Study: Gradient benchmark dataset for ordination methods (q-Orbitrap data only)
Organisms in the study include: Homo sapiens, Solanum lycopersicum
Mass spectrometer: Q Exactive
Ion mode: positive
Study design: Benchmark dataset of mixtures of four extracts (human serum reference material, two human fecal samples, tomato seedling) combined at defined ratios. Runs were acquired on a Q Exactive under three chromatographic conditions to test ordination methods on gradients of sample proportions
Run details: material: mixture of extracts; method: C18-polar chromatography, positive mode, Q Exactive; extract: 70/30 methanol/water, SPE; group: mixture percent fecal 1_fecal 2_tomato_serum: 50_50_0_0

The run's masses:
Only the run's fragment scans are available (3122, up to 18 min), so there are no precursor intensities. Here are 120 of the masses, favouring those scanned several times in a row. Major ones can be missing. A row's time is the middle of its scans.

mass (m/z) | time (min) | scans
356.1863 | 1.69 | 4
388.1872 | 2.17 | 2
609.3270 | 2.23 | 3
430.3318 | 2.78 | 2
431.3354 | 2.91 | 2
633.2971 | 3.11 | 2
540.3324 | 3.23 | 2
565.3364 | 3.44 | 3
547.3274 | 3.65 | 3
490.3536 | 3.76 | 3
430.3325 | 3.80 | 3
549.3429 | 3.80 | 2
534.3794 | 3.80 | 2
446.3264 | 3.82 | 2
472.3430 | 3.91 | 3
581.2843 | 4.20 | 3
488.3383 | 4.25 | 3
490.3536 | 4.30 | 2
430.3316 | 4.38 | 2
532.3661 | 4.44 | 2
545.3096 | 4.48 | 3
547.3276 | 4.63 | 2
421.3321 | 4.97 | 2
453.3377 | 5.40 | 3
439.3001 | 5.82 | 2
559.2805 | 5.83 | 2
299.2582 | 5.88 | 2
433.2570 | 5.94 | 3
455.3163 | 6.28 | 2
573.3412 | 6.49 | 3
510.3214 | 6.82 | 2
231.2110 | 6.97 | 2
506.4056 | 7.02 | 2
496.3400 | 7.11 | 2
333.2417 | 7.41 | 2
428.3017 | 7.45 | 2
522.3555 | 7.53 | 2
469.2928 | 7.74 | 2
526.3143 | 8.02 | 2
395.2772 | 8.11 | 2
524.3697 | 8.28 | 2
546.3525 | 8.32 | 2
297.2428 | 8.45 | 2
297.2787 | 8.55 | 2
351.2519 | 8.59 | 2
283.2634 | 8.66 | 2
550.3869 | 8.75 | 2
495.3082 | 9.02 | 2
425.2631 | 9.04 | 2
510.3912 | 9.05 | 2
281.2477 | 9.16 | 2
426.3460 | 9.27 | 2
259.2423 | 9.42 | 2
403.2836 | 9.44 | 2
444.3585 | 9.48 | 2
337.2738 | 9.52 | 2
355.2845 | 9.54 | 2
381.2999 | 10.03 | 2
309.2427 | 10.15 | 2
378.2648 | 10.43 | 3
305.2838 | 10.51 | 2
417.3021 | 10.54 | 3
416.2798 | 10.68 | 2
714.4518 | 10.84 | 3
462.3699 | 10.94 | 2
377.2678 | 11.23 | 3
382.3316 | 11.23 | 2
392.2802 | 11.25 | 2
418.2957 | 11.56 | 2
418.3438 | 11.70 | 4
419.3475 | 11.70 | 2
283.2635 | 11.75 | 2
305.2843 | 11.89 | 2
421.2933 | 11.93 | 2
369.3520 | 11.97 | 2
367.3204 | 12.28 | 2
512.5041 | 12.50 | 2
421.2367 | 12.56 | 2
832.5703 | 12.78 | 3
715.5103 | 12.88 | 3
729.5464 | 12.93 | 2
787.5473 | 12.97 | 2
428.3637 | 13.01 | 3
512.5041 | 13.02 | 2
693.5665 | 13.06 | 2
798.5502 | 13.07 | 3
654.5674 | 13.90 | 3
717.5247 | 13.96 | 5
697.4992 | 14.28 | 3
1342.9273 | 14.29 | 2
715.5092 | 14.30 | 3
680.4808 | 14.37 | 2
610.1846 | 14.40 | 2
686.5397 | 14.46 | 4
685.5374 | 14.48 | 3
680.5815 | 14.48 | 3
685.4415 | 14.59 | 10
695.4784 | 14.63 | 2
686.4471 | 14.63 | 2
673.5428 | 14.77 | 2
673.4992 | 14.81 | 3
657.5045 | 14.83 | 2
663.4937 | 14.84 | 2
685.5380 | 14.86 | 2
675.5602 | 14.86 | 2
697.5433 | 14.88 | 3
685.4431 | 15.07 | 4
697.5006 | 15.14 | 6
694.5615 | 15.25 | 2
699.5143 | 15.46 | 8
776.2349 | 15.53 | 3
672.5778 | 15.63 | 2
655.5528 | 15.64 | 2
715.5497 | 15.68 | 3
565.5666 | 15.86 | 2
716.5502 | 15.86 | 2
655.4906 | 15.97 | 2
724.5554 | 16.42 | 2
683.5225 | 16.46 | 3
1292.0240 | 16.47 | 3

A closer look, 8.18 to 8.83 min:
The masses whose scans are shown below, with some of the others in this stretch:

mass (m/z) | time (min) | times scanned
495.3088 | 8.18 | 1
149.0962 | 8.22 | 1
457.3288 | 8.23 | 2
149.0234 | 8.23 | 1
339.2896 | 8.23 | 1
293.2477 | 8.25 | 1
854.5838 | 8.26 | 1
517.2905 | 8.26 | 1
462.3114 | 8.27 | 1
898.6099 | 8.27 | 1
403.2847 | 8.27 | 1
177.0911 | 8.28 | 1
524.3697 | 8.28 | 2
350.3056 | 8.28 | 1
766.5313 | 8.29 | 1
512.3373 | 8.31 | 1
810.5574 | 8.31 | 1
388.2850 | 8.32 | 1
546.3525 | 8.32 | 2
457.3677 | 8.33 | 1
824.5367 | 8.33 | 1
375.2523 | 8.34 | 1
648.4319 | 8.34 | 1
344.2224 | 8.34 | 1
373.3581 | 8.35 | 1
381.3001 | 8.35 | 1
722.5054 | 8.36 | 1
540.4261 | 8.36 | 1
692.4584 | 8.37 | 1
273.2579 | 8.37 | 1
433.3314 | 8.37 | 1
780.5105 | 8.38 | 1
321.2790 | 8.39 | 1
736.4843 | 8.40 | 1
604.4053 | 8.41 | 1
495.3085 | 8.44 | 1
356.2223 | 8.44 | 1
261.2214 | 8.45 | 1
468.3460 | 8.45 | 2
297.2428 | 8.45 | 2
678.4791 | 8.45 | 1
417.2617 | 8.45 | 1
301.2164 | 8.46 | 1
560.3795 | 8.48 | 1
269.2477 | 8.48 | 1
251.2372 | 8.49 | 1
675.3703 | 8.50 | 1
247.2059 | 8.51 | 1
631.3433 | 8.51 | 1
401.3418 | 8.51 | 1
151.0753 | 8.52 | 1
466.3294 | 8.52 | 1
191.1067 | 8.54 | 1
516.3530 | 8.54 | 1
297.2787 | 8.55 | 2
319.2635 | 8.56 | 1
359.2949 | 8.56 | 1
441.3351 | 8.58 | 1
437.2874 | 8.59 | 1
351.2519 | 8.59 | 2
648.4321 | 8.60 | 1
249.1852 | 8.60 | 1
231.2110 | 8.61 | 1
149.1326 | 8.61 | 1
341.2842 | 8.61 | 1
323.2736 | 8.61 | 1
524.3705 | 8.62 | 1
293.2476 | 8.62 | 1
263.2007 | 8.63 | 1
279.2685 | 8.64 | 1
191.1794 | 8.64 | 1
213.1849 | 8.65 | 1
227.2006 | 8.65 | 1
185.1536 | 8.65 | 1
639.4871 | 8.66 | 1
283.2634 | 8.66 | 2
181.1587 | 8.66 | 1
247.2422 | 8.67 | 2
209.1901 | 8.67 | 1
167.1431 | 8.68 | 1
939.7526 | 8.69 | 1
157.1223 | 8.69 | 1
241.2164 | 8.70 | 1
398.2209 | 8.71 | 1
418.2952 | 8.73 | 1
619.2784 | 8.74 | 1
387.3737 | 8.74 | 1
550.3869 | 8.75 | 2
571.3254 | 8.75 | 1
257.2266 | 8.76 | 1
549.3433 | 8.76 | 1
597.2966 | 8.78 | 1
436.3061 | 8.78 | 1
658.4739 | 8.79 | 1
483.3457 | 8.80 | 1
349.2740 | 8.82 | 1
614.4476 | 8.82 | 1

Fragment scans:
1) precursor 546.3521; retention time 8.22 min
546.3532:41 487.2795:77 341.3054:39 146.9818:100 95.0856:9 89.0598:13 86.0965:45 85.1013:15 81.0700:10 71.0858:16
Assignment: Ion C26H54NNaO7P+, likely [M+Na]+ of C26H54NO7P; structure open. (p = 0.98).
Assigned peaks:
m/z 546.3532 C26H54NNaO7P+ (precursor)
m/z 487.2795 C23H45NaO7P+ (C3H9N lost)
m/z 341.3054 C21H41O3+
m/z 146.9818 C2H5NaO4P+
m/z 95.0856 C7H11+
m/z 86.0965 C5H12N+
m/z 85.1013 C6H13+
m/z 81.0700 C6H9+
m/z 71.0858 C5H11+

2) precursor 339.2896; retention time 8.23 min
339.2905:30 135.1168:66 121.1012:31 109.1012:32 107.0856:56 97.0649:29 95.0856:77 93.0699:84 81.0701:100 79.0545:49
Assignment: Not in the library, but it fragments like FA 20:2 offset by +30.0106 = +CH2O. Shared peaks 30, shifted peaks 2. That gives C21H38O3 ([M+H]+). The scaffold is a hypothesis.
Assigned peaks:
m/z 339.2905 C21H39O3+ (precursor)
m/z 109.1012 C8H13+
m/z 107.0856 C8H11+
m/z 97.0649 C6H9O+
m/z 95.0856 C7H11+
m/z 93.0699 C7H9+
m/z 81.0701 C6H9+
m/z 79.0545 C6H7+

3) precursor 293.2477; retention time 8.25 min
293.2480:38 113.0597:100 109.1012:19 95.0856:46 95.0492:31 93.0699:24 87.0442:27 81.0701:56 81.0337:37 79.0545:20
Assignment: Composition C19H33O2+; not identified further. (p = 1.00).
Assigned peaks:
m/z 293.2480 C19H33O2+ (precursor)
m/z 113.0597 C6H9O2+ (C13H24 lost)
m/z 109.1012 C8H13+ (C11H20O2 lost)
m/z 95.0856 C7H11+ (C12H22O2 lost)
m/z 95.0492 C6H7O+ (C13H26O lost)
m/z 93.0699 C7H9+
m/z 87.0442 C4H7O2+
m/z 81.0701 C6H9+
m/z 81.0337 C5H5O+
m/z 79.0545 C6H7+
Chance of each structure for C19H32O2 [M+H]+:
8% 1-hydroxynonadeca-2,5,10-trien-4-one, CCCCCCCCC=CCCCC=CC(=O)C=CCO
92% not listed

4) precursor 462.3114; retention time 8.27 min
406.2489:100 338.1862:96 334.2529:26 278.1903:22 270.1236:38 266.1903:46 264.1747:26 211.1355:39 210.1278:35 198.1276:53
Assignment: [M+H]+, C29H39N3O2, C=CC(C)(C)c1[nH]c2c(CC=C(C)C)cc(CC=C(C)C)cc2c1CC1NC(=O)C(C)NC1=O, echinulin [level 2].
Assigned peaks:
m/z 406.2489 C25H32N3O2+ (C4H8 lost)
m/z 338.1862 C20H24N3O2+ (C9H16 lost)
m/z 334.2529 C24H32N+ (C5H8N2O2 lost)
m/z 278.1903 C20H24N+ (C9H16N2O2 lost)
m/z 270.1236 C15H16N3O2+ (C14H24 lost)
m/z 266.1903 C19H24N+ (C10H16N2O2 lost)
m/z 264.1747 C19H22N+ (C10H18N2O2 lost)
m/z 211.1355 C15H17N+•
m/z 210.1278 C15H16N+
m/z 198.1276 C14H16N+

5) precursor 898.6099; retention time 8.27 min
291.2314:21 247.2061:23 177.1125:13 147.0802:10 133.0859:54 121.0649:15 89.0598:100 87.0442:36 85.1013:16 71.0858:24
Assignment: [M+NH4]+ of C45H84O16; a weak lead is CCCCCCCCCc1ccc(OCCOCCOCCOCCOCCOCCOCCOCCOCCOCCOCCOCCOCCOCCOCCO)cc1 or something close to it. (p = 0.52).
Assigned peaks:
m/z 291.2314 C19H31O2+
m/z 247.2061 C17H27O+
m/z 177.1125 C8H17O4+
m/z 147.0802 C10H11O+
m/z 133.0859 C6H13O3+
m/z 121.0649 C8H9O+
m/z 89.0598 C4H9O2+
m/z 87.0442 C4H7O2+
m/z 85.1013 C6H13+
m/z 71.0858 C5H11+
Chance of each structure for C45H84O16 [M+NH4]+:
22% CCCCCCCCCc1ccc(OCCOCCOCCOCCOCCOCCOCCOCCOCCOCCOCCOCCOCCOCCOCCO)cc1
4% CCC(C)CCC(CC)c1ccc(OCCOCCOCCOCCOCCOCCOCCOCCOCCOCCOCCOCCOCCOCCOCCO)cc1
74% not listed

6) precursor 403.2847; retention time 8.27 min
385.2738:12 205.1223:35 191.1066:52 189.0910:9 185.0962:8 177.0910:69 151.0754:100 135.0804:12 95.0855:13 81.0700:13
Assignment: Composition C25H39O4+; not identified further. (p = 0.99).
Assigned peaks:
m/z 385.2738 C25H37O3+ (H2O lost)
m/z 205.1223 C13H17O2+ (C12H22O2 lost)
m/z 191.1066 C12H15O2+
m/z 189.0910 C12H13O2+
m/z 185.0962 C13H13O+
m/z 177.0910 C11H13O2+
m/z 151.0754 C9H11O2+
m/z 135.0804 C9H11O+
m/z 95.0855 C7H11+
m/z 81.0700 C6H9+

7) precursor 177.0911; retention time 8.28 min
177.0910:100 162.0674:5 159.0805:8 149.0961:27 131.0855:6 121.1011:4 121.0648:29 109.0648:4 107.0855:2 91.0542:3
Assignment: Composition C11H13O2+; not identified further. May be an in-source fragment. (p = 0.99).
Assigned peaks:
m/z 177.0910 C11H13O2+ (precursor)
m/z 162.0674 C10H10O2+•
m/z 159.0805 C11H11O+ (H2O lost)
m/z 149.0961 C10H13O+ (CO lost)
m/z 131.0855 C10H11+ (CH2O2 lost)
m/z 121.0648 C8H9O+ (C3H4O lost)
m/z 109.0648 C7H9O+ (C4H4O lost)
m/z 107.0855 C8H11+ (C3H2O2 lost)
m/z 91.0542 C7H7+ (C4H6O2 lost)

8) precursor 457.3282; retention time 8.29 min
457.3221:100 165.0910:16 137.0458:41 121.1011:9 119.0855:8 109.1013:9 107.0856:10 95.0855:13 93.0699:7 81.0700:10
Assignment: By mass alone: 137.0458 C5H5N4O+, 119.0855 C9H11+, 109.1013 C8H13+, 107.0856 C8H11+, 95.0855 C7H11+, 93.0699 C7H9+, 81.0700 C6H9+. No confident formula. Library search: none.

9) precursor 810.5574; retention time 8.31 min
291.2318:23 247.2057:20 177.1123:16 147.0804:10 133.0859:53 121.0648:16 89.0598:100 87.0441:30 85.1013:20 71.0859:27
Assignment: [M+NH4]+ of C41H76O14; a weak lead is CCCCCCCCCc1ccc(OCCOCCOCCOCCOCCOCCOCCOCCOCCOCCOCCOCCOCCO)cc1 or something close to it. (p = 0.52).
Assigned peaks:
m/z 291.2318 C19H31O2+
m/z 247.2057 C17H27O+
m/z 177.1123 C8H17O4+
m/z 147.0804 C10H11O+
m/z 133.0859 C6H13O3+
m/z 121.0648 C8H9O+
m/z 89.0598 C4H9O2+
m/z 87.0441 C4H7O2+
m/z 85.1013 C6H13+
m/z 71.0859 C5H11+
Chance of each structure for C41H76O14 [M+NH4]+:
12% CCCCCCCCCc1ccc(OCCOCCOCCOCCOCCOCCOCCOCCOCCOCCOCCOCCOCCO)cc1
5% CCCCCCC(C)(C)c1ccc(OCCOCCOCCOCCOCCOCCOCCOCCOCCOCCOCCOCCOCCO)cc1
5% CCC(C)CCC(CC)c1ccc(OCCOCCOCCOCCOCCOCCOCCOCCOCCOCCOCCOCCOCCO)cc1
3% CCCCCC(C)(CC)c1ccc(OCCOCCOCCOCCOCCOCCOCCOCCOCCOCCOCCOCCOCCO)cc1
75% not listed

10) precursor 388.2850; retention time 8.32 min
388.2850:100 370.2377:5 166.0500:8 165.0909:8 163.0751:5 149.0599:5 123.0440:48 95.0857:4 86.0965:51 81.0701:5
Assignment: Ion C24H38NO3+, likely [M+H]+ of C24H37NO3; structure open. (p = 0.74).
Assigned peaks:
m/z 388.2850 C24H38NO3+ (precursor)
m/z 166.0500 C8H8NO3+
m/z 165.0909 C10H13O2+
m/z 163.0751 C10H11O2+
m/z 149.0599 C9H9O2+
m/z 123.0440 C7H7O2+
m/z 95.0857 C7H11+
m/z 86.0965 C5H12N+
m/z 81.0701 C6H9+
Chance of each structure for C24H37NO3 [M+H]+:
14% O=C(C=CCCCCCCCCCCc1ccc(O)c(O)c1)N1CCCCC1 (in silico)
86% not listed

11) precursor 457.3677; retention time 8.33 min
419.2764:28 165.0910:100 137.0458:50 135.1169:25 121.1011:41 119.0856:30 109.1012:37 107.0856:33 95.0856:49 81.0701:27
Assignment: By mass alone: 137.0458 C5H5N4O+, 119.0856 C9H11+, 109.1012 C8H13+, 107.0856 C8H11+, 95.0856 C7H11+, 81.0701 C6H9+. No confident formula. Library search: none.

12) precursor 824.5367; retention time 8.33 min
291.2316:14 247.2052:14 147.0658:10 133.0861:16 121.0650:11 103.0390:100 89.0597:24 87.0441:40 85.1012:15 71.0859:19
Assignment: [M+NH4]+ of C41H74O15; a weak lead is CCCCCCCCCc1ccc(OCCOCCOCCOCCOCCOCCOCCOCCOCCOCCOCCOCCOCC(=O)O)cc1 or something close to it. (p = 0.53).
Assigned peaks:
m/z 291.2316 C19H31O2+
m/z 247.2052 C17H27O+
m/z 147.0658 C6H11O4+
m/z 133.0861 C6H13O3+
m/z 121.0650 C8H9O+
m/z 103.0390 C4H7O3+
m/z 89.0597 C4H9O2+
m/z 87.0441 C4H7O2+
m/z 85.1012 C6H13+
m/z 71.0859 C5H11+
Chance of each structure for C41H74O15 [M+NH4]+:
38% CCCCCCCCCc1ccc(OCCOCCOCCOCCOCCOCCOCCOCCOCCOCCOCCOCCOCC(=O)O)cc1
6% CCC(C)CCC(CC)c1ccc(OCCOCCOCCOCCOCCOCCOCCOCCOCCOCCOCCOCCOCC(=O)O)cc1
3% CCCCCCCCc1ccc(OCCOCCOCCOCCOCCOCCOCCOCCOCCOCCOCCOCCOCC(=O)OC)cc1
53% not listed

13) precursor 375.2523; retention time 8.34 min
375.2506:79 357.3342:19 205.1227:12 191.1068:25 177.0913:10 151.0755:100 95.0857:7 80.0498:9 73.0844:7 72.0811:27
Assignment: By mass alone: 151.0755 C9H11O2+, 95.0857 C7H11+, 80.0498 C5H6N+, 72.0811 C4H10N+. No confident formula. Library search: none.

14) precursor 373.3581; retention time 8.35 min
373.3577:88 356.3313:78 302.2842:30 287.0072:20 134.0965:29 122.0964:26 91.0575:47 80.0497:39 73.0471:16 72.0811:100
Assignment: Best ion formula, uncertain: C25H45N2+. (p = 0.76).
Assigned peaks:
m/z 373.3577 C25H45N2+ (precursor)
m/z 356.3313 C25H42N+ (NH3 lost)
m/z 302.2842 C21H36N+ (C4H9N lost)
m/z 134.0965 C9H12N+
m/z 122.0964 C8H12N+
m/z 80.0497 C5H6N+
m/z 72.0811 C4H10N+

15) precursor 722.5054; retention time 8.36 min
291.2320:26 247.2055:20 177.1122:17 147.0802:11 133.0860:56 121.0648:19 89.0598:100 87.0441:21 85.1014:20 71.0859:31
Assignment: [M+NH4]+ of C37H68O12; a weak lead is CCCCCCCCCc1ccc(OCCOCCOCCOCCOCCOCCOCCOCCOCCOCCOCCO)cc1 or something close to it. (p = 0.52).
Assigned peaks:
m/z 291.2320 C19H31O2+
m/z 247.2055 C17H27O+
m/z 177.1122 C8H17O4+
m/z 147.0802 C10H11O+
m/z 133.0860 C6H13O3+
m/z 121.0648 C8H9O+
m/z 89.0598 C4H9O2+
m/z 87.0441 C4H7O2+
m/z 85.1014 C6H13+
m/z 71.0859 C5H11+
Chance of each structure for C37H68O12 [M+NH4]+:
20% CCCCCCCCCc1ccc(OCCOCCOCCOCCOCCOCCOCCOCCOCCOCCOCCO)cc1
11% CCCCCCC(C)(C)c1ccc(OCCOCCOCCOCCOCCOCCOCCOCCOCCOCCOCCO)cc1
6% CCC(C)CCC(CC)c1ccc(OCCOCCOCCOCCOCCOCCOCCOCCOCCOCCOCCO)cc1
63% not listed

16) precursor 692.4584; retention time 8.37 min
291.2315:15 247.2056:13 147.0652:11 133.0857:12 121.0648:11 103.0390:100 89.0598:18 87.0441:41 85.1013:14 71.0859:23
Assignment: [M+NH4]+ of C35H62O12; a weak lead is CCCCCCCCCc1ccc(OCCOCCOCCOCCOCCOCCOCCOCCOCCOCC(=O)O)cc1 or something close to it. (p = 0.53).
Assigned peaks:
m/z 291.2315 C19H31O2+
m/z 247.2056 C17H27O+
m/z 147.0652 C6H11O4+
m/z 133.0857 C6H13O3+
m/z 121.0648 C8H9O+
m/z 103.0390 C4H7O3+
m/z 89.0598 C4H9O2+
m/z 87.0441 C4H7O2+
m/z 85.1013 C6H13+
m/z 71.0859 C5H11+
Chance of each structure for C35H62O12 [M+NH4]+:
25% CCCCCCCCCc1ccc(OCCOCCOCCOCCOCCOCCOCCOCCOCCOCC(=O)O)cc1
6% CCC(C)CCC(CC)c1ccc(OCCOCCOCCOCCOCCOCCOCCOCCOCCOCC(=O)O)cc1
69% not listed

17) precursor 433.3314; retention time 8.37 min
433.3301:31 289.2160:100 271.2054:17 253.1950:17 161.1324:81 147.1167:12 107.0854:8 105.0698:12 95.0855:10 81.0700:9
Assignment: Ion C27H45O4+, likely [M+H]+ of C27H44O4; structure open. (p = 0.98).
Assigned peaks:
m/z 433.3301 C27H45O4+ (precursor)
m/z 289.2160 C19H29O2+ (C8H16O2 lost)
m/z 271.2054 C19H27O+ (C8H18O3 lost)
m/z 161.1324 C12H17+
m/z 147.1167 C11H15+
m/z 107.0854 C8H11+
m/z 105.0698 C8H9+
m/z 95.0855 C7H11+
m/z 81.0700 C6H9+
Chance of each structure for C27H44O4 [M+H]+:
19% Gitogenin, CC1CCC2(OC1)OC1CC3C4CCC5CC(O)C(O)CC5(C)C4CCC3(C)C1C2C
11% CC1CCC2(OC1)OC1CC3C4CCC5C(O)C(O)CCC5(C)C4CCC3(C)C1C2C
7% Chlorogenin, CC1CCC2(OC1)OC1CC3C4CC(O)C5CC(O)CCC5(C)C4CCC3(C)C1C2C
6% 5beta-spirostan-1beta,3alpha-diol, CC1CCC2(OC1)OC1CC3C4CCC5CC(O)CC(O)C5(C)C4CCC3(C)C1C2C
5% CC1CCC2(OC1)OC1CC3C4CC(O)C5CCC(O)CC5(C)C4CCC3(C)C1C2C
52% not listed

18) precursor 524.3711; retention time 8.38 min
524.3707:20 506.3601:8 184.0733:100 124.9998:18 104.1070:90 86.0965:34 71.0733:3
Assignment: Elutes with scan 1, and together they fit one molecule, C26H54NO7P, as [M+Na]+ there and [M+H]+ here. Level 3: LPC 18:0 | C26H54NO7P | [M+H]+.
Assigned peaks:
m/z 524.3707 C26H55NO7P+ (precursor)
m/z 506.3601 C26H53NO6P+ (H2O lost)
m/z 184.0733 C5H15NO4P+
m/z 124.9998 C2H6O4P+
m/z 104.1070 C5H14NO+
m/z 86.0965 C5H12N+

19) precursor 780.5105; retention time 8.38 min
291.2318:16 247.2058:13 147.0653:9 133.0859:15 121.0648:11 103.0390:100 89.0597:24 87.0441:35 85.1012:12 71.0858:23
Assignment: [M+NH4]+ of C39H70O14; a weak lead is CCCCCCCCCc1ccc(OCCOCCOCCOCCOCCOCCOCCOCCOCCOCCOCCOCC(=O)O)cc1 or something close to it. (p = 0.53).
Assigned peaks:
m/z 291.2318 C19H31O2+
m/z 247.2058 C17H27O+
m/z 147.0653 C6H11O4+
m/z 133.0859 C6H13O3+
m/z 121.0648 C8H9O+
m/z 103.0390 C4H7O3+
m/z 89.0597 C4H9O2+
m/z 87.0441 C4H7O2+
m/z 85.1012 C6H13+
m/z 71.0858 C5H11+
Chance of each structure for C39H70O14 [M+NH4]+:
25% CCCCCCCCCc1ccc(OCCOCCOCCOCCOCCOCCOCCOCCOCCOCCOCCOCC(=O)O)cc1
6% CCC(C)CCC(CC)c1ccc(OCCOCCOCCOCCOCCOCCOCCOCCOCCOCCOCCOCC(=O)O)cc1
69% not listed

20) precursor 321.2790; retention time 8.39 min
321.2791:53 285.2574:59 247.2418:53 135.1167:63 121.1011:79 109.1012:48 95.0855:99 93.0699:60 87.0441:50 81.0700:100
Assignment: A weak lead: FA 21:3, C21H36O2, [M+H]+. (p = 0.57).
Assigned peaks:
m/z 321.2791 C21H37O2+ (precursor)
m/z 285.2574 C21H33+ (2 H2O lost)
m/z 247.2418 C18H31+ (C3H6O2 lost)
m/z 109.1012 C8H13+
m/z 95.0855 C7H11+
m/z 93.0699 C7H9+
m/z 87.0441 C4H7O2+
m/z 81.0700 C6H9+

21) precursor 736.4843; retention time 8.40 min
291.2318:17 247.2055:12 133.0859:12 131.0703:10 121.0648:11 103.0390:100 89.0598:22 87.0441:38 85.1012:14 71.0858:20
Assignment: [M+NH4]+ of C37H66O13; a weak lead is CCCCCCCCCc1ccc(OCCOCCOCCOCCOCCOCCOCCOCCOCCOCCOCC(=O)O)cc1 or something close to it. (p = 0.53).
Assigned peaks:
m/z 291.2318 C19H31O2+
m/z 247.2055 C17H27O+
m/z 133.0859 C6H13O3+
m/z 131.0703 C6H11O3+
m/z 121.0648 C8H9O+
m/z 103.0390 C4H7O3+
m/z 89.0598 C4H9O2+
m/z 87.0441 C4H7O2+
m/z 85.1012 C6H13+
m/z 71.0858 C5H11+
Chance of each structure for C37H66O13 [M+NH4]+:
27% CCCCCCCCCc1ccc(OCCOCCOCCOCCOCCOCCOCCOCCOCCOCCOCC(=O)O)cc1
7% CCC(C)CCC(CC)c1ccc(OCCOCCOCCOCCOCCOCCOCCOCCOCCOCCOCC(=O)O)cc1
66% not listed

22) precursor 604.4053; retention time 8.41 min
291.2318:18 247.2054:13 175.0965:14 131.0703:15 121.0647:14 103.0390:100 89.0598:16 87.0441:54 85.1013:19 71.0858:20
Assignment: [M+NH4]+ of C31H54O10; a weak lead is CCCCCCCCCc1ccc(OCCOCCOCCOCCOCCOCCOCCOCC(=O)O)cc1 or something close to it. (p = 0.53).
Assigned peaks:
m/z 291.2318 C19H31O2+
m/z 247.2054 C17H27O+
m/z 175.0965 C8H15O4+
m/z 131.0703 C6H11O3+
m/z 121.0647 C8H9O+
m/z 103.0390 C4H7O3+
m/z 89.0598 C4H9O2+
m/z 87.0441 C4H7O2+
m/z 85.1013 C6H13+
m/z 71.0858 C5H11+
Chance of each structure for C31H54O10 [M+NH4]+:
23% CCCCCCCCCc1ccc(OCCOCCOCCOCCOCCOCCOCCOCC(=O)O)cc1
5% CCC(C)CCC(CC)c1ccc(OCCOCCOCCOCCOCCOCCOCCOCC(=O)O)cc1
3% CCCCCCC(C)(C)c1ccc(OCCOCCOCCOCCOCCOCCOCCOCC(=O)O)cc1 (in silico)
69% not listed

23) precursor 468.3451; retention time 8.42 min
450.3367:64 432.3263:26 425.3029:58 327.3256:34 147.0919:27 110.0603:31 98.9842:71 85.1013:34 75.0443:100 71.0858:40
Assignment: A weak lead: LPE O-18:0, C23H50NO6P, [M+H]+. (p = 0.56).
Assigned peaks:
m/z 425.3029 C21H46O6P+ (C2H5N lost)
m/z 327.3256 C21H43O2+ (C2H8NO4P lost)
m/z 110.0603 C6H8NO+
m/z 98.9842 H4O4P+
m/z 85.1013 C6H13+
m/z 75.0443 C3H7O2+
m/z 71.0858 C5H11+

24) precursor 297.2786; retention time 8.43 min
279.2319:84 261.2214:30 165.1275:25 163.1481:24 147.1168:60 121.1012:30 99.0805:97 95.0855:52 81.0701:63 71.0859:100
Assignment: Best ion formula, uncertain: C19H37O2+. (p = 0.66).
Assigned peaks:
m/z 163.1481 C12H19+
m/z 147.1168 C11H15+
m/z 99.0805 C6H11O+ (C13H26O lost)
m/z 95.0855 C7H11+
m/z 81.0701 C6H9+
m/z 71.0859 C5H11+

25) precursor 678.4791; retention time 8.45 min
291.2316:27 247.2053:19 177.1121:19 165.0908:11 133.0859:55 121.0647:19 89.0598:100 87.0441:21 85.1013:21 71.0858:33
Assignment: [M+NH4]+ of C35H64O11; a weak lead is CCCCCCCCCc1ccc(OCCOCCOCCOCCOCCOCCOCCOCCOCCOCCO)cc1 or something close to it. (p = 0.52).
Assigned peaks:
m/z 291.2316 C19H31O2+
m/z 247.2053 C17H27O+
m/z 177.1121 C8H17O4+
m/z 165.0908 C10H13O2+
m/z 133.0859 C6H13O3+
m/z 121.0647 C8H9O+
m/z 89.0598 C4H9O2+
m/z 87.0441 C4H7O2+
m/z 85.1013 C6H13+
m/z 71.0858 C5H11+
Chance of each structure for C35H64O11 [M+NH4]+:
9% CCCCCCCCCc1ccc(OCCOCCOCCOCCOCCOCCOCCOCCOCCOCCO)cc1
9% CCCCCCC(C)(C)c1ccc(OCCOCCOCCOCCOCCOCCOCCOCCOCCOCCO)cc1
6% CC(C)CC(C)CC(C)c1ccc(OCCOCCOCCOCCOCCOCCOCCOCCOCCOCCO)cc1
76% not listed

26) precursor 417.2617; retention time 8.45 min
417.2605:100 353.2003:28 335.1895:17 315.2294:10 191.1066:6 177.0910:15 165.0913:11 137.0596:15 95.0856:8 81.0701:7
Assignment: Best ion formula, uncertain: C23H38NaO5+. (p = 0.55).
Assigned peaks:
m/z 417.2605 C23H38NaO5+ (precursor)
m/z 315.2294 C19H32NaO2+ (C4H6O3 lost)
m/z 191.1066 C12H15O2+
m/z 177.0910 C11H13O2+
m/z 165.0913 C10H13O2+
m/z 137.0596 C8H9O2+
m/z 95.0856 C7H11+
m/z 81.0701 C6H9+

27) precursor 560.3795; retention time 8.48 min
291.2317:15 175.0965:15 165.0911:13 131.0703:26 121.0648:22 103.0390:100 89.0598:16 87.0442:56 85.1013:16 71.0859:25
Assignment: [M+NH4]+ of C29H50O9; a weak lead is CCCCCCCCCc1ccc(OCCOCCOCCOCCOCCOCCOCC(=O)O)cc1 or something close to it. (p = 0.52).
Assigned peaks:
m/z 291.2317 C19H31O2+
m/z 175.0965 C8H15O4+
m/z 165.0911 C10H13O2+
m/z 131.0703 C6H11O3+
m/z 121.0648 C8H9O+
m/z 103.0390 C4H7O3+
m/z 89.0598 C4H9O2+
m/z 87.0442 C4H7O2+
m/z 85.1013 C6H13+
m/z 71.0859 C5H11+
Chance of each structure for C29H50O9 [M+NH4]+:
19% CCCCCCCCCc1ccc(OCCOCCOCCOCCOCCOCCOCC(=O)O)cc1
8% CCC(C)CCC(CC)c1ccc(OCCOCCOCCOCCOCCOCCOCC(=O)O)cc1
73% not listed

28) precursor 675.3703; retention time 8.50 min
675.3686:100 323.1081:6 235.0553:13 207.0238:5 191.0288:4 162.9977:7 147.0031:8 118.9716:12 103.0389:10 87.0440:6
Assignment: By mass alone: 103.0389 C4H7O3+, 87.0440 C4H7O2+. No confident formula. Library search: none.

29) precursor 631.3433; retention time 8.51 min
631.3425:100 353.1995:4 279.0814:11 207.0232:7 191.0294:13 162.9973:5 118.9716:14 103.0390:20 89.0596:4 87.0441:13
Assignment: By mass alone: 103.0390 C4H7O3+, 89.0596 C4H9O2+, 87.0441 C4H7O2+. No confident formula. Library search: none.

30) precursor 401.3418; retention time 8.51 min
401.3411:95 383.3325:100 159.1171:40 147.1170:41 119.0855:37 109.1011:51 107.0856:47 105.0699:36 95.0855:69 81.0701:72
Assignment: Composition C27H45O2+; not identified further. (p = 1.00).
Assigned peaks:
m/z 401.3411 C27H45O2+ (precursor)
m/z 159.1171 C12H15+
m/z 147.1170 C11H15+
m/z 119.0855 C9H11+
m/z 109.1011 C8H13+
m/z 107.0856 C8H11+
m/z 105.0699 C8H9+
m/z 95.0855 C7H11+
m/z 81.0701 C6H9+
Chance of each structure:
27% cholest-5-ene-3beta,7alpha,26-triol, CC(CO)CCCC(C)C1CCC2C3C(O)C=C4CC(O)CCC4(C)C3CCC12C as [M+H-H2O]+
13% CC(CO)CCCC(C)C1CCC2C3=CCC4CC(=O)CCC4(C)C3CCC21C as [M+H]+
9% 25-epoxycholesterol, CC(CCC1OC1(C)C)C1CCC2C3CC=C4CC(O)CCC4(C)C3CCC12C as [M+H]+
8% cholesta-5,7-dien-3beta,25-diol, CC(CCCC(C)(C)O)C1CCC2C3=CC=C4CC(O)CCC4(C)C3CCC21C as [M+H]+
7% CC(CO)CCCC(C)C1CC(O)C2C3CC=C4CC(O)CCC4(C)C3CCC12C as [M+H-H2O]+
36% not listed

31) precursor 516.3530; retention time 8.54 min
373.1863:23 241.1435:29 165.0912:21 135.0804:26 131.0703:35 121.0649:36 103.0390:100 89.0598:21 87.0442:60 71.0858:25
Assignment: [M+NH4]+ of C27H46O8; a weak lead is CCCCCCCCCc1ccc(OCCOCCOCCOCCOCCOCC(=O)O)cc1 or something close to it. (p = 0.52).
Assigned peaks:
m/z 373.1863 C18H29O8+ (C9H21N lost)
m/z 241.1435 C13H21O4+
m/z 165.0912 C10H13O2+
m/z 135.0804 C9H11O+
m/z 131.0703 C6H11O3+
m/z 121.0649 C8H9O+
m/z 103.0390 C4H7O3+
m/z 87.0442 C4H7O2+
m/z 71.0858 C5H11+
Chance of each structure for C27H46O8 [M+NH4]+:
25% CCCCCCCCCc1ccc(OCCOCCOCCOCCOCCOCC(=O)O)cc1
8% CCC(C)CCC(CC)c1ccc(OCCOCCOCCOCCOCCOCC(=O)O)cc1
67% not listed

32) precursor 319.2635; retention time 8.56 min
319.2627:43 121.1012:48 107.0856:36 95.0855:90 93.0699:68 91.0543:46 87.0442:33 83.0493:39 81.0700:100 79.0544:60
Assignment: Composition C21H35O2+; not identified further. (p = 1.00).
Assigned peaks:
m/z 319.2627 C21H35O2+ (precursor)
m/z 107.0856 C8H11+
m/z 95.0855 C7H11+
m/z 93.0699 C7H9+
m/z 91.0543 C7H7+
m/z 87.0442 C4H7O2+
m/z 83.0493 C5H7O+
m/z 81.0700 C6H9+
m/z 79.0544 C6H7+

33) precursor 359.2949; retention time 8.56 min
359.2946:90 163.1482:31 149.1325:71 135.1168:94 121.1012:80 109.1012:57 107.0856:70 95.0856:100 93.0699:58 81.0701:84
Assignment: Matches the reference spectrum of Lithocholic acid. Formula C24H40O3, ion [M+H-H2O]+, structure CC(CCC(=O)O)C1CCC2C3CCC4CC(O)CCC4(C)C3CCC12C.
Assigned peaks:
m/z 359.2946 C24H39O2+ (precursor)
m/z 163.1482 C12H19+ (C12H20O2 lost)
m/z 149.1325 C11H17+
m/z 109.1012 C8H13+
m/z 107.0856 C8H11+
m/z 95.0856 C7H11+
m/z 93.0699 C7H9+
m/z 81.0701 C6H9+

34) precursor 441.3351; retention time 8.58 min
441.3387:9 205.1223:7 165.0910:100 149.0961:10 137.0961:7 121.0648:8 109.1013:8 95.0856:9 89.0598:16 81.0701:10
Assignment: [M+H]+ of C29H44O3; a weak lead is 13'-hydroxy-alpha-tocotrienol, CC(=CCCC(C)=CCCC(C)=CCCC1(C)CCc2c(C)c(O)c(C)c(C)c2O1)CO or something close to it. (p = 0.51). Class: Prenol lipids.
Assigned peaks:
m/z 441.3387 C29H45O3+ (precursor)
m/z 205.1223 C13H17O2+
m/z 165.0910 C10H13O2+
m/z 149.0961 C10H13O+
m/z 137.0961 C9H13O+
m/z 121.0648 C8H9O+
m/z 109.1013 C8H13+
m/z 95.0856 C7H11+
m/z 81.0701 C6H9+
Chance of each structure for C29H44O3 [M+H]+:
18% 13'-hydroxy-alpha-tocotrienol, CC(=CCCC(C)=CCCC(C)=CCCC1(C)CCc2c(C)c(O)c(C)c(C)c2O1)CO
6% Vatiquinone, CC(C)=CCCC(C)=CCCC(C)=CCCC(C)(O)CCC1=C(C)C(=O)C(C)=C(C)C1=O
76% not listed

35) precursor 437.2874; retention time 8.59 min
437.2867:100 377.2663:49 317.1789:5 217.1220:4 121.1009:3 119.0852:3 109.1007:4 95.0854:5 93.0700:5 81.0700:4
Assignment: Best ion formula, uncertain: C23H42NaO6+. (p = 0.55).
Assigned peaks:
m/z 437.2867 C23H42NaO6+ (precursor)
m/z 377.2663 C21H38NaO4+ (C2H4O2 lost)
m/z 217.1220 C14H17O2+
m/z 119.0852 C9H11+
m/z 109.1007 C8H13+
m/z 95.0854 C7H11+
m/z 93.0700 C7H9+
m/z 81.0700 C6H9+

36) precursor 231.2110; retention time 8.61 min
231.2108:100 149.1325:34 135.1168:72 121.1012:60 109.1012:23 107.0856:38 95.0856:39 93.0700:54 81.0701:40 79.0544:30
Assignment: Composition C17H27+; not identified further. (p = 1.00).
Assigned peaks:
m/z 231.2108 C17H27+ (precursor)
m/z 149.1325 C11H17+ (C6H10 lost)
m/z 109.1012 C8H13+ (C9H14 lost)
m/z 107.0856 C8H11+ (C9H16 lost)
m/z 95.0856 C7H11+ (C10H16 lost)
m/z 93.0700 C7H9+ (C10H18 lost)
m/z 81.0701 C6H9+ (C11H18 lost)
m/z 79.0544 C6H7+ (C11H20 lost)
Chance of each structure for C17H28O [M+H-H2O]+:
5% OC1(C2CCC3CCCCC3C2)C2CCCCC21
5% 8-(cyclohepten-1-yl)spiro[4.5]decan-8-ol, OC1(C2=CCCCCC2)CCC2(CCCC2)CC1
4% di(cycloocten-1-yl)methanol, OC(C1=CCCCCCC1)C1=CCCCCCC1
86% not listed

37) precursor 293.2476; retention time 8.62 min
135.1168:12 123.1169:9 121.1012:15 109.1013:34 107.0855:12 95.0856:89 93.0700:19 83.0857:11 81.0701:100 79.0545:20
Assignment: Ion C19H33O2+, likely [M+H]+ of C19H32O2; structure open. (p = 0.90).
Assigned peaks:
m/z 123.1169 C9H15+ (C10H18O2 lost)
m/z 109.1013 C8H13+ (C11H20O2 lost)
m/z 107.0855 C8H11+ (C11H22O2 lost)
m/z 95.0856 C7H11+ (C12H22O2 lost)
m/z 93.0700 C7H9+
m/z 83.0857 C6H11+
m/z 81.0701 C6H9+
m/z 79.0545 C6H7+

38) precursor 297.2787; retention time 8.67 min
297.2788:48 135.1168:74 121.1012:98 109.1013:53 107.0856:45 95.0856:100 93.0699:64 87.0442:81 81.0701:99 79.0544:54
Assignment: Ion C19H37O2+, likely [M+H]+ of C19H36O2; structure open. (p = 0.78).
Assigned peaks:
m/z 297.2788 C19H37O2+ (precursor)
m/z 109.1013 C8H13+ (C11H24O2 lost)
m/z 107.0856 C8H11+
m/z 95.0856 C7H11+
m/z 93.0699 C7H9+
m/z 87.0442 C4H7O2+
m/z 81.0701 C6H9+
m/z 79.0544 C6H7+

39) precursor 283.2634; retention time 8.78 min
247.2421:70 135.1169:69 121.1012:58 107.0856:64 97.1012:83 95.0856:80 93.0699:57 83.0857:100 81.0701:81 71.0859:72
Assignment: [M+H]+ of C18H34O2. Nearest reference: FA 18:1; the fit is partial. The chain is known only by its carbons and double bonds.
Assigned peaks:
m/z 247.2421 C18H31+ (2 H2O lost)
m/z 107.0856 C8H11+
m/z 97.1012 C7H13+ (C11H22O2 lost)
m/z 95.0856 C7H11+ (C11H24O2 lost)
m/z 93.0699 C7H9+
m/z 83.0857 C6H11+
m/z 81.0701 C6H9+
m/z 71.0859 C5H11+

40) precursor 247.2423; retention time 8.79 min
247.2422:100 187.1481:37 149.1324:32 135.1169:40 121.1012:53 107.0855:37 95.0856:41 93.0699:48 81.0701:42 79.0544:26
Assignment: Composition C18H31+; not identified further. (p = 1.00).
Assigned peaks:
m/z 247.2422 C18H31+ (precursor)
m/z 149.1324 C11H17+ (C7H14 lost)
m/z 107.0855 C8H11+ (C10H20 lost)
m/z 95.0856 C7H11+ (C11H20 lost)
m/z 93.0699 C7H9+ (C11H22 lost)
m/z 81.0701 C6H9+ (C12H22 lost)
m/z 79.0544 C6H7+ (C12H24 lost)

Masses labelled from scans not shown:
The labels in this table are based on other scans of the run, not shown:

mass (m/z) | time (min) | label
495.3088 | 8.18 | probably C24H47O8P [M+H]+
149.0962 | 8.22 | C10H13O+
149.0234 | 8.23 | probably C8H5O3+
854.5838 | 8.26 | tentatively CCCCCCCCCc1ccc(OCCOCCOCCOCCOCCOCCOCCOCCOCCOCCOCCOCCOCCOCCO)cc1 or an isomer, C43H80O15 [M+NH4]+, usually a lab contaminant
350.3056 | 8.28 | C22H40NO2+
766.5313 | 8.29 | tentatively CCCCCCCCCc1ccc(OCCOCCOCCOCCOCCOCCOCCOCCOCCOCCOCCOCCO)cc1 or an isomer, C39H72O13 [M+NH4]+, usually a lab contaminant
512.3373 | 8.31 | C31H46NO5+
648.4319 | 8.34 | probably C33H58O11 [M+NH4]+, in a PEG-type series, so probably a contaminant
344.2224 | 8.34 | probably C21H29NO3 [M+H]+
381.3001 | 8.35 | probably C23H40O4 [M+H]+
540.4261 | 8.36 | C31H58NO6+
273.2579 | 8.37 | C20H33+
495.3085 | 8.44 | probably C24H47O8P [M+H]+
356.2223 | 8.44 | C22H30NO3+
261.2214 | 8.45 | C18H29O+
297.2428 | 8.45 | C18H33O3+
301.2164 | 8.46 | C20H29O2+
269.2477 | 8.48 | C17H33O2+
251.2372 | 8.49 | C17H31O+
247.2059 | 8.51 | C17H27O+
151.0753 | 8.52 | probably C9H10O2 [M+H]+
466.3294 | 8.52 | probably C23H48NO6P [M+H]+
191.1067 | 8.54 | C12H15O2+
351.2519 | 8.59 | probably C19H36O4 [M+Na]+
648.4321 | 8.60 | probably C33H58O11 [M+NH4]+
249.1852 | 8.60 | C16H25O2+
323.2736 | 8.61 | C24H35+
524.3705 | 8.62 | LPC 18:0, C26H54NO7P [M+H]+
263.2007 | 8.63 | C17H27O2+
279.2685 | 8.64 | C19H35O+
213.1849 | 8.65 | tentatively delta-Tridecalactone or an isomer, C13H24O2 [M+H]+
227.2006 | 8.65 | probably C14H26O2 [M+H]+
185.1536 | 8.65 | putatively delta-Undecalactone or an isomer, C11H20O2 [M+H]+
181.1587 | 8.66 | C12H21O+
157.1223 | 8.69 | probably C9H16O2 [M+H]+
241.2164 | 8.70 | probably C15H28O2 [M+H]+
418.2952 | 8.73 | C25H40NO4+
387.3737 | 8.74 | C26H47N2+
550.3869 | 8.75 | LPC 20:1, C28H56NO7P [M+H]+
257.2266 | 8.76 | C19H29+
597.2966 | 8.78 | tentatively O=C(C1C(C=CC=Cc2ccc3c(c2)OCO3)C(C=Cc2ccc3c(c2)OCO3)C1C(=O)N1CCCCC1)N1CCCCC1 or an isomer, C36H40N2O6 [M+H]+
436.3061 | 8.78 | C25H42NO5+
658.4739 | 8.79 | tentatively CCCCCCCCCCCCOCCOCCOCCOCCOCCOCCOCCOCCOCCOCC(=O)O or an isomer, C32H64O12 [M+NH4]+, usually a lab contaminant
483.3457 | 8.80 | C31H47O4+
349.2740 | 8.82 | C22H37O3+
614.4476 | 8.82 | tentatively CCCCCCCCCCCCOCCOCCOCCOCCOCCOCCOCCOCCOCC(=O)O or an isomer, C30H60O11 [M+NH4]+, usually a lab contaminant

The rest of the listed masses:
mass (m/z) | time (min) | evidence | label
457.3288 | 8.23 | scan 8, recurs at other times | no label (perhaps background, or a peak's tail)
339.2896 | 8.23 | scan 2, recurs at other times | probably C21H38O3 [M+H]+ (perhaps background, or a peak's tail)
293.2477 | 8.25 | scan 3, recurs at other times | C19H33O2+ (perhaps background, or a peak's tail)
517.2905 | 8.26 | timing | probably [M+Na]+ of the molecule that gives 495.3088 (C24H47O8P)
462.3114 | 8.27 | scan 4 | putatively echinulin, C29H39N3O2 [M+H]+
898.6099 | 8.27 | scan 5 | tentatively CCCCCCCCCc1ccc(OCCOCCOCCOCCOCCOCCOCCOCCOCCOCCOCCOCCOCCOCCOCCO)cc1 or an isomer, C45H84O16 [M+NH4]+, usually a lab contaminant
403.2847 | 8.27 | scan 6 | C25H39O4+
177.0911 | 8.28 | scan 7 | C11H13O2+
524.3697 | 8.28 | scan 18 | LPC 18:0, C26H54NO7P [M+H]+
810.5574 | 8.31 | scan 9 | tentatively CCCCCCCCCc1ccc(OCCOCCOCCOCCOCCOCCOCCOCCOCCOCCOCCOCCOCCO)cc1 or an isomer, C41H76O14 [M+NH4]+, usually a lab contaminant
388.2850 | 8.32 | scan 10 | probably C24H37NO3 [M+H]+
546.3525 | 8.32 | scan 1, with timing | probably [M+Na]+ of the molecule that gives 524.3697 (LPC 18:0)
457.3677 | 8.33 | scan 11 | no label
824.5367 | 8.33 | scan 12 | tentatively CCCCCCCCCc1ccc(OCCOCCOCCOCCOCCOCCOCCOCCOCCOCCOCCOCCOCC(=O)O)cc1 or an isomer, C41H74O15 [M+NH4]+, usually a lab contaminant
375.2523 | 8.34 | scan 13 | no label
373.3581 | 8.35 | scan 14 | tentatively C25H45N2+
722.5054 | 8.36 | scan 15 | tentatively CCCCCCCCCc1ccc(OCCOCCOCCOCCOCCOCCOCCOCCOCCOCCOCCO)cc1 or an isomer, C37H68O12 [M+NH4]+, usually a lab contaminant
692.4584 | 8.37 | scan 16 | tentatively CCCCCCCCCc1ccc(OCCOCCOCCOCCOCCOCCOCCOCCOCCOCC(=O)O)cc1 or an isomer, C35H62O12 [M+NH4]+, usually a lab contaminant
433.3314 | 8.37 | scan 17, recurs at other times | probably C27H44O4 [M+H]+ (perhaps background, or a peak's tail)
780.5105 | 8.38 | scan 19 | tentatively CCCCCCCCCc1ccc(OCCOCCOCCOCCOCCOCCOCCOCCOCCOCCOCCOCC(=O)O)cc1 or an isomer, C39H70O14 [M+NH4]+, usually a lab contaminant
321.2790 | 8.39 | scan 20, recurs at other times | tentatively FA 21:3, C21H36O2 [M+H]+ (perhaps background, or a peak's tail)
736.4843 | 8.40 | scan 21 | tentatively CCCCCCCCCc1ccc(OCCOCCOCCOCCOCCOCCOCCOCCOCCOCCOCC(=O)O)cc1 or an isomer, C37H66O13 [M+NH4]+, usually a lab contaminant
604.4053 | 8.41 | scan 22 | tentatively CCCCCCCCCc1ccc(OCCOCCOCCOCCOCCOCCOCCOCC(=O)O)cc1 or an isomer, C31H54O10 [M+NH4]+, usually a lab contaminant
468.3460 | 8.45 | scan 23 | tentatively LPE O-18:0, C23H50NO6P [M+H]+
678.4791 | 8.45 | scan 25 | tentatively CCCCCCCCCc1ccc(OCCOCCOCCOCCOCCOCCOCCOCCOCCOCCO)cc1 or an isomer, C35H64O11 [M+NH4]+, usually a lab contaminant
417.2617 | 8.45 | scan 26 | tentatively C23H38NaO5+
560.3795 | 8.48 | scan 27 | tentatively CCCCCCCCCc1ccc(OCCOCCOCCOCCOCCOCCOCC(=O)O)cc1 or an isomer, C29H50O9 [M+NH4]+, usually a lab contaminant
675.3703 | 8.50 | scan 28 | no label
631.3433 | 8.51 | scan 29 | no label
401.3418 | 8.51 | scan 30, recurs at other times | C27H45O2+ (perhaps background, or a peak's tail)
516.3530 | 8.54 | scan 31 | tentatively CCCCCCCCCc1ccc(OCCOCCOCCOCCOCCOCC(=O)O)cc1 or an isomer, C27H46O8 [M+NH4]+, usually a lab contaminant
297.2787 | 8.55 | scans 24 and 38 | probably C19H36O2 [M+H]+
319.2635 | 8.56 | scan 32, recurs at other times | C21H35O2+ (perhaps background, or a peak's tail)
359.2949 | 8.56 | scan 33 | putatively Lithocholic acid, C24H40O3 [M+H-H2O]+
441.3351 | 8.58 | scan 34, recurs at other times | tentatively 13'-hydroxy-alpha-tocotrienol or an isomer, C29H44O3 [M+H]+ (perhaps background, or a peak's tail)
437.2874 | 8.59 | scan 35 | tentatively C23H42NaO6+
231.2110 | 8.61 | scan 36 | C17H27+
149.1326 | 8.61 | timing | probably [M+H-2H2O]+ of the molecule that gives 185.1536 (putatively delta-Undecalactone or an isomer)
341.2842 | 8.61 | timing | probably [M+H-2H2O]+ of the molecule that gives 359.2949 (putatively Lithocholic acid)
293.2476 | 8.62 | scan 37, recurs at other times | probably C19H32O2 [M+H]+ (perhaps background, or a peak's tail)
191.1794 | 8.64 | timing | probably [M+H-2H2O]+ of the molecule that gives 227.2006 (C14H26O2)
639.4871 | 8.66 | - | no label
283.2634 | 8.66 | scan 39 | tentatively FA 18:1 or an isomer, C18H34O2 [M+H]+
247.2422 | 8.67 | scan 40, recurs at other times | C18H31+ (perhaps background, or a peak's tail)
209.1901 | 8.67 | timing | probably [M+H-H2O]+ of the molecule that gives 227.2006 (C14H26O2)
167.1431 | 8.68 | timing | probably [M+H-H2O]+ of the molecule that gives 185.1536 (putatively delta-Undecalactone or an isomer)
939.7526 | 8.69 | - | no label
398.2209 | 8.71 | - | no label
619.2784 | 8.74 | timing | probably [M+Na]+ of the molecule that gives 597.2966 (C36H40N2O6)
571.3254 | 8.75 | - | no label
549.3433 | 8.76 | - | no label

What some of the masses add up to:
- At 8.18 min, 2 masses probably come from one molecule, C24H47O8P: 495.3088 [M+H]+ and 517.2905 [M+Na]+.
- At 8.28 min, 2 masses probably come from one molecule, LPC 18:0 (C26H54NO7P): 524.3697 [M+H]+ and 546.3525 [M+Na]+.
- At 8.56 min, 2 masses probably come from one molecule, putatively Lithocholic acid (C24H40O3): 359.2949 [M+H-H2O]+ and 341.2842 [M+H-2H2O]+.
- At 8.65 min, 3 masses probably come from one molecule, C14H26O2: 227.2006 [M+H]+, 209.1901 [M+H-H2O]+ and 191.1794 [M+H-2H2O]+.
- At 8.65 min, 3 masses probably come from one molecule, putatively delta-Undecalactone or an isomer (C11H20O2): 185.1536 [M+H]+, 167.1431 [M+H-H2O]+ and 149.1326 [M+H-2H2O]+.
- At 8.78 min, 2 masses probably come from one molecule, tentatively O=C(C1C(C=CC=Cc2ccc3c(c2)OCO3)C(C=Cc2ccc3c(c2)OCO3)C1C(=O)N1CCCCC1)N1CCCCC1 or an isomer (C36H40N2O6): 597.2966 [M+H]+ and 619.2784 [M+Na]+.